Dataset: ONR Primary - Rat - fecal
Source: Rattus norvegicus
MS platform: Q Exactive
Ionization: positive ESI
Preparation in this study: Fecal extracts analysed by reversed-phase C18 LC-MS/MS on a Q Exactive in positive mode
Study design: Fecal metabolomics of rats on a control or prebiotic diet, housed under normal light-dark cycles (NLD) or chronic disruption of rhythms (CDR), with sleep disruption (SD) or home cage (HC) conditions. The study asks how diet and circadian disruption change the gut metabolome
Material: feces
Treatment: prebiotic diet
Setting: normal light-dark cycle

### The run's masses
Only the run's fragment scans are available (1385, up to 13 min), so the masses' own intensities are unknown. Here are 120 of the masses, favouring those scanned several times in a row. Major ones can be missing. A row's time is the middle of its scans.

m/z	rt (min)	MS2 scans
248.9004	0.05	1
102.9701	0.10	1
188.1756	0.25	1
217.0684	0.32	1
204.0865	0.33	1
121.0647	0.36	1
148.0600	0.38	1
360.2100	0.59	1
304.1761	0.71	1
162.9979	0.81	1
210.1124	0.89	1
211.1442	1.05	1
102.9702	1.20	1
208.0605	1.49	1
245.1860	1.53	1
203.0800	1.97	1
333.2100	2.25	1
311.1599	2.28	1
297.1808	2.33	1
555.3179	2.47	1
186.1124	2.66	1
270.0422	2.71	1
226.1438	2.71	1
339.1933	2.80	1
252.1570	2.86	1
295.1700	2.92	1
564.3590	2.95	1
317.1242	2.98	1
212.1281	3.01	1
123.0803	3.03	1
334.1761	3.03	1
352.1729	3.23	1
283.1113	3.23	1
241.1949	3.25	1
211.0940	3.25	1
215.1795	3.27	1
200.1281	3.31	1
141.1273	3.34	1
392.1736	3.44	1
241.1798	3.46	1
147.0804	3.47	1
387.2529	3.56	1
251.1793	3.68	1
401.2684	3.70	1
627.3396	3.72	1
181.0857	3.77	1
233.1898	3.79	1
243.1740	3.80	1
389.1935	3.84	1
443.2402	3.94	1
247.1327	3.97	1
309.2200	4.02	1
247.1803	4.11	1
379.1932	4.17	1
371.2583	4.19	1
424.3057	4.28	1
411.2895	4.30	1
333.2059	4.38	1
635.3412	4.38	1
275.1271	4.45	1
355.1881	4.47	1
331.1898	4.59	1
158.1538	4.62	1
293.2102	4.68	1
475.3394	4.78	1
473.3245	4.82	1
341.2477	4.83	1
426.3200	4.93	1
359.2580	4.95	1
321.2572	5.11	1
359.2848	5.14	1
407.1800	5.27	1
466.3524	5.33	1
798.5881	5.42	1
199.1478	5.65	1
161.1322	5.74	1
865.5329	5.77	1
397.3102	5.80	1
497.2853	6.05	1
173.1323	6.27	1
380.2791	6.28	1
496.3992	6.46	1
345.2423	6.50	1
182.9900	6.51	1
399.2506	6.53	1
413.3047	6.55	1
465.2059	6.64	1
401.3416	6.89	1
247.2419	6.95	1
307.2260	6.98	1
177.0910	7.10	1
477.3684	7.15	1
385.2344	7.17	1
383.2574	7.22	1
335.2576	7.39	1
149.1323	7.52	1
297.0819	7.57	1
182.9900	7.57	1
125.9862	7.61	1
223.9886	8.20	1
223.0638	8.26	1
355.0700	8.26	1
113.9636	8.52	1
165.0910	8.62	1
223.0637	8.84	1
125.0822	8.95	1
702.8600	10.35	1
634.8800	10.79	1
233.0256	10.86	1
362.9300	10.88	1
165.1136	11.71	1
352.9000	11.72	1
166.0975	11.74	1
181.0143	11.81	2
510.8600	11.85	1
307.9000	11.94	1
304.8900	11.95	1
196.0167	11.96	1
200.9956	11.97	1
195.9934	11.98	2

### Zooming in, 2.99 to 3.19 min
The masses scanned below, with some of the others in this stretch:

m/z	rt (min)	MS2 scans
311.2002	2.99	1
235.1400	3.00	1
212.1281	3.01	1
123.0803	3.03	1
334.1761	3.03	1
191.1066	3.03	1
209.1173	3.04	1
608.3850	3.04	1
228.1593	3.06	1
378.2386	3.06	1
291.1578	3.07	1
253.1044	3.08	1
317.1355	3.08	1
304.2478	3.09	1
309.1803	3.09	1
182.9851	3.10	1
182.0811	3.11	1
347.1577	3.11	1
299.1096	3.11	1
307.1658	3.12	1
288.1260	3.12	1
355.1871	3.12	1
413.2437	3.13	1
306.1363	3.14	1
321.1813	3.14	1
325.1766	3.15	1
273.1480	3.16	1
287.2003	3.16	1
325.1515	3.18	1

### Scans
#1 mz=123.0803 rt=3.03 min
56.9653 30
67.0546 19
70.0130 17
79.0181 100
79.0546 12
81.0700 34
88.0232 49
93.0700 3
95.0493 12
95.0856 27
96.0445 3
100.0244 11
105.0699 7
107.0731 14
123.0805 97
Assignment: Ion C8H11O+, likely [M+H]+ of C8H10O; structure open.
Annotated peaks:
67.0546 C5H7+ (loss of C3H4O)
79.0181 C5H3O+ (loss of C3H8)
79.0546 C6H7+ (loss of C2H4O)
81.0700 C6H9+ (loss of C2H2O)
95.0493 C6H7O+ (loss of C2H4)
95.0856 C7H11+ (loss of CO)
105.0699 C8H9+ (loss of H2O)
123.0805 precursor

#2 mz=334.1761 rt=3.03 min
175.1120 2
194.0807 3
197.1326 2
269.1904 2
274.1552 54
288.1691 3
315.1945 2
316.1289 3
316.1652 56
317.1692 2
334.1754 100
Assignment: Ion C17H24N3O4+, likely [M+H]+ of C17H23N3O4; structure open.
Annotated peaks:
194.0807 C10H12NO3+
274.1552 C15H20N3O2+ (loss of C2H4O2)
316.1652 C17H22N3O3+ (loss of H2O)
334.1754 precursor

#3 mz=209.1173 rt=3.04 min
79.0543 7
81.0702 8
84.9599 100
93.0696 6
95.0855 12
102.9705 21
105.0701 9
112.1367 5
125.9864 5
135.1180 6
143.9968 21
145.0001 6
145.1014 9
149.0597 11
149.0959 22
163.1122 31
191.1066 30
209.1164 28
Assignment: The ion is C12H17O3+. A better scan would help confirm this.

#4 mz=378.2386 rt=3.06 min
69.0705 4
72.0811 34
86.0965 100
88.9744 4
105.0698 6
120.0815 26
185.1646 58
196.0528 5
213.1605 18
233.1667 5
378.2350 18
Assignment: Ion C20H32N3O4+, likely [M+H]+ of C20H31N3O4; structure open.
Annotated peaks:
72.0811 C4H10N+
86.0965 C5H12N+
105.0698 C8H9+
120.0815 C8H10N+
185.1646 C10H21N2O+
213.1605 C11H21N2O2+
378.2350 precursor
Chance of each structure for C20H31N3O4 [M+H]+:
Ile-Val-Phe, CCC(C)C(N)C(=O)NC(C(=O)NC(Cc1ccccc1)C(=O)O)C(C)C (0.44)
Leu-Val-Phe, CC(C)CC(N)C(=O)NC(C(=O)NC(Cc1ccccc1)C(=O)O)C(C)C (0.04)
Val-Ile-Phe, CCC(C)C(NC(=O)C(N)C(C)C)C(=O)NC(Cc1ccccc1)C(=O)O (0.03)
none of these (0.49)

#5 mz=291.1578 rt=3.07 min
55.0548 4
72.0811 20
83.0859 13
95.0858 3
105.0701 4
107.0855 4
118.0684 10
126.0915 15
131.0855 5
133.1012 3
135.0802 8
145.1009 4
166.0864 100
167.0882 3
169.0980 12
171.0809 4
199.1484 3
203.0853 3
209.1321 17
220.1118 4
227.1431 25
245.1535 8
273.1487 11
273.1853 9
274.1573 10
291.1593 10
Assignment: Tentative composition C17H23O4+. A better scan would help confirm this. Much of the strong signal is not assigned to this ion.

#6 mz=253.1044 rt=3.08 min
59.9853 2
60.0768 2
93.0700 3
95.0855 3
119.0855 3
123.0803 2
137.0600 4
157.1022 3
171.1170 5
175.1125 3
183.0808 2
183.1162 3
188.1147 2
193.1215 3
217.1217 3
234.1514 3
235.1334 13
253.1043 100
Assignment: The ion is C11H18NaO5+. This ion alone may not settle the call.

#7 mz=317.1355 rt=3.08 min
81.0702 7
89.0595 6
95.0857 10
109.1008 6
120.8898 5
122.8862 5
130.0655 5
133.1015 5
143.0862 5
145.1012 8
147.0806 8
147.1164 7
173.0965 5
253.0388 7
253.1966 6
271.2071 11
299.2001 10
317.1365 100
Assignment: The ion is C16H22NaO5+. A better scan would help confirm this.
Annotated peaks:
81.0702 C6H9+
89.0595 C4H9O2+
95.0857 C7H11+
109.1008 C8H13+
133.1015 C10H13+
143.0862 C11H11+
145.1012 C11H13+
147.0806 C10H11O+
147.1164 C11H15+
173.0965 C12H13O+
317.1365 precursor

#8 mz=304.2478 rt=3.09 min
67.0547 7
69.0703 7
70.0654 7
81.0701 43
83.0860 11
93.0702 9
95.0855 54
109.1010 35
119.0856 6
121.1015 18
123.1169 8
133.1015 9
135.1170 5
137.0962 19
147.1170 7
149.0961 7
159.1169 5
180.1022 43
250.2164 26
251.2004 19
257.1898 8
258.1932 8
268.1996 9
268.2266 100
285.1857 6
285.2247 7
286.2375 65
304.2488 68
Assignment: Ion C16H34NO4+, likely [M+H]+ of C16H33NO4; structure open.
Annotated peaks:
67.0547 C5H7+
69.0703 C5H9+
70.0654 C4H8N+
81.0701 C6H9+
83.0860 C6H11+
93.0702 C7H9+
95.0855 C7H11+
109.1010 C8H13+
119.0856 C9H11+
121.1015 C9H13+
123.1169 C9H15+
133.1015 C10H13+
135.1170 C10H15+
137.0962 C9H13O+
147.1170 C11H15+
149.0961 C10H13O+
159.1169 C12H15+
250.2164 C16H28NO+ (loss of 3 H2O)
251.2004 C16H27O2+ (loss of 2 H2O + NH3)
268.2266 C16H30NO2+ (loss of 2 H2O)
286.2375 C16H32NO3+ (loss of H2O)
304.2488 precursor

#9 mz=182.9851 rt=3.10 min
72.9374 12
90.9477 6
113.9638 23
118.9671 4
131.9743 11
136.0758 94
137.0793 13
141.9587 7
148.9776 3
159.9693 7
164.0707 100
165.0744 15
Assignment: Reads as iron adduct ion (FeC5H7N2O2+). A better scan would help confirm this.

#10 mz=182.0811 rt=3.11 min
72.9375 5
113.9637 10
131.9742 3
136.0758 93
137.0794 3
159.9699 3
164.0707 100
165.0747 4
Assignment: Ion C9H12NO3+, likely [M+H]+ of C9H11NO3; structure open.
Annotated peaks:
136.0758 C8H10NO+ (loss of CH2O2)
164.0707 C9H10NO2+ (loss of H2O)

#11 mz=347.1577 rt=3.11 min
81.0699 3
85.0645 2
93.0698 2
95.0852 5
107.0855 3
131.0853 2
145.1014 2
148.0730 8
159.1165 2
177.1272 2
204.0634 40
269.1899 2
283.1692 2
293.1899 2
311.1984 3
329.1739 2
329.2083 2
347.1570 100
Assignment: Tentative composition C16H24N2NaO5+. A better scan would help confirm this.
Annotated peaks:
81.0699 C6H9+
95.0852 C7H11+
107.0855 C8H11+
131.0853 C10H11+
145.1014 C11H13+
148.0730 C7H11NNaO+
159.1165 C12H15+
177.1272 C12H17O+
204.0634 C9H11NNaO3+
347.1570 precursor

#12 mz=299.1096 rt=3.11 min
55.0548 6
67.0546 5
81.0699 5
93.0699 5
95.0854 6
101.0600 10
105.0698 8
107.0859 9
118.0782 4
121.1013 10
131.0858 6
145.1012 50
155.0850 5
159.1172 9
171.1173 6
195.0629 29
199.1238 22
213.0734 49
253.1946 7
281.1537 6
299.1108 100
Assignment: [M+Na]+ of C12H20O7; best candidate, uncertain: 3R-[3R-(3R-Hydroxybutyryloxy)-butyryloxy)buteric acid, CC(O)CC(=O)OC(C)CC(=O)OC(C)CC(=O)O. A better scan would help confirm this.
Annotated peaks:
55.0548 C4H7+
67.0546 C5H7+
81.0699 C6H9+
93.0699 C7H9+
95.0854 C7H11+
101.0600 C5H9O2+
105.0698 C8H9+
107.0859 C8H11+
121.1013 C9H13+
131.0858 C10H11+
145.1012 C11H13+
155.0850 C12H11+
195.0629 C8H12NaO4+
213.0734 C8H14NaO5+ (loss of C4H6O2)
299.1108 precursor
Chance of each structure for C12H20O7 [M+Na]+:
3R-[3R-(3R-Hydroxybutyryloxy)-butyryloxy)buteric acid, CC(O)CC(=O)OC(C)CC(=O)OC(C)CC(=O)O (0.51)
2-[3-(4-hydroxybutanoyloxy)butanoyloxy]butanoic acid, CCC(OC(=O)CC(C)OC(=O)CCCO)C(=O)O (0.03)
none of these (0.46)

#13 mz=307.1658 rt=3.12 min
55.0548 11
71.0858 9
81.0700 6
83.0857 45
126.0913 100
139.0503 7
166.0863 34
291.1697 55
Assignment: Tentative composition C16H23N2O4+. A better scan would help confirm this.
Annotated peaks:
55.0548 C4H7+
71.0858 C5H11+
81.0700 C6H9+
83.0857 C6H11+
126.0913 C7H12NO+
139.0503 C6H7N2O2+
166.0863 C9H12NO2+

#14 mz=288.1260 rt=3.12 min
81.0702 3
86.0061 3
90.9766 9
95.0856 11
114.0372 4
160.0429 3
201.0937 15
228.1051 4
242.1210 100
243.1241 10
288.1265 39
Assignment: The ion is C13H22NO4S+. Class: Carboxylic acids and derivatives.
Annotated peaks:
95.0856 C7H11+
201.0937 C10H17O2S+ (loss of C3H5NO2)
242.1210 C12H20NO2S+ (loss of CH2O2)
288.1265 precursor

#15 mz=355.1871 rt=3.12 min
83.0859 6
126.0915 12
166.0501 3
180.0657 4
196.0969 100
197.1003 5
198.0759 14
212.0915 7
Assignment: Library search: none. Candidate ion formulas, none certain: C17H27N2O6+, score 0.16. Fragments with one fitting formula: 126.0915 C7H12NO+, 83.0859 C6H11+.

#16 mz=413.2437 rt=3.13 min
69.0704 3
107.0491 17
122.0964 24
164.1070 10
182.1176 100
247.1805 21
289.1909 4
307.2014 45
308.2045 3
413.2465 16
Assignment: Tentative composition C24H33N2O4+.
Annotated peaks:
107.0491 C7H7O+
122.0964 C8H12N+
164.1070 C10H14NO+
182.1176 C10H16NO2+
247.1805 C15H23N2O+
289.1909 C17H25N2O2+
307.2014 C17H27N2O3+
413.2465 precursor

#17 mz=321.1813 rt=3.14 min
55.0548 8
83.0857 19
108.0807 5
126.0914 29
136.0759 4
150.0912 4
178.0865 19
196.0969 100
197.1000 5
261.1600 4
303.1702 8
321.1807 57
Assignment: Tentative composition C17H25N2O4+.
Annotated peaks:
55.0548 C4H7+
83.0857 C6H11+
108.0807 C7H10N+
126.0914 C7H12NO+
178.0865 C10H12NO2+
196.0969 C10H14NO3+
261.1600 C15H21N2O2+ (loss of C2H4O2)
303.1702 C17H23N2O3+ (loss of H2O)
321.1807 precursor

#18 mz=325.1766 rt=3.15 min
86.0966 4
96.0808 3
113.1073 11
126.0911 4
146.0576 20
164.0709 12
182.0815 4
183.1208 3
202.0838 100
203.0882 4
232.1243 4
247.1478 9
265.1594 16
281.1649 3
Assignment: The ion is C19H26NaO3+. This ion alone may not settle the call. Much of the strong signal is not assigned to this ion.

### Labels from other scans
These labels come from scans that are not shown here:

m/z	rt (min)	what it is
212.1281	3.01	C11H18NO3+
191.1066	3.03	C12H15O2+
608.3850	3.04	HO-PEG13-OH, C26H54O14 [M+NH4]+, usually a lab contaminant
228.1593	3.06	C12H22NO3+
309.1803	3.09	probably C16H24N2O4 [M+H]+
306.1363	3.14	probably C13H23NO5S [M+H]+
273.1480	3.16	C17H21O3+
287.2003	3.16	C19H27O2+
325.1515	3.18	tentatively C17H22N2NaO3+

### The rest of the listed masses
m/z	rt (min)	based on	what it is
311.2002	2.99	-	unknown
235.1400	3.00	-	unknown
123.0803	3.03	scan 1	probably C8H10O [M+H]+
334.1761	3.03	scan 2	probably C17H23N3O4 [M+H]+
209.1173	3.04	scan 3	probably C12H17O3+
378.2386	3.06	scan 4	probably C20H31N3O4 [M+H]+
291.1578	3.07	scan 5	tentatively C17H23O4+ (the spectrum may be mixed)
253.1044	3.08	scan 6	probably C11H18NaO5+
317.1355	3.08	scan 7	probably C16H22NaO5+
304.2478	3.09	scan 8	probably C16H33NO4 [M+H]+
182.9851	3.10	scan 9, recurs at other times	probably an iron adduct ion (perhaps background, or a peak's tail)
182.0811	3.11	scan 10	probably C9H11NO3 [M+H]+
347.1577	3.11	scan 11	tentatively C16H24N2NaO5+
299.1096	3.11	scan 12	tentatively 3R-[3R-(3R-Hydroxybutyryloxy)-butyryloxy)buteric acid, C12H20O7 [M+Na]+
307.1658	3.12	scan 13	tentatively C16H23N2O4+
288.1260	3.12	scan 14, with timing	probably [M+H-H2O]+ of the molecule that gives 306.1363 (C13H23NO5S)
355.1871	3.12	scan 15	unknown
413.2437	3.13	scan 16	tentatively C24H33N2O4+
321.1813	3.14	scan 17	tentatively C17H25N2O4+
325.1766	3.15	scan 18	probably C19H26NaO3+ (the spectrum may be mixed)

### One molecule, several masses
- At 3.14 min, 2 masses probably come from one molecule, C13H23NO5S: 306.1363 [M+H]+ and 288.1260 [M+H-H2O]+.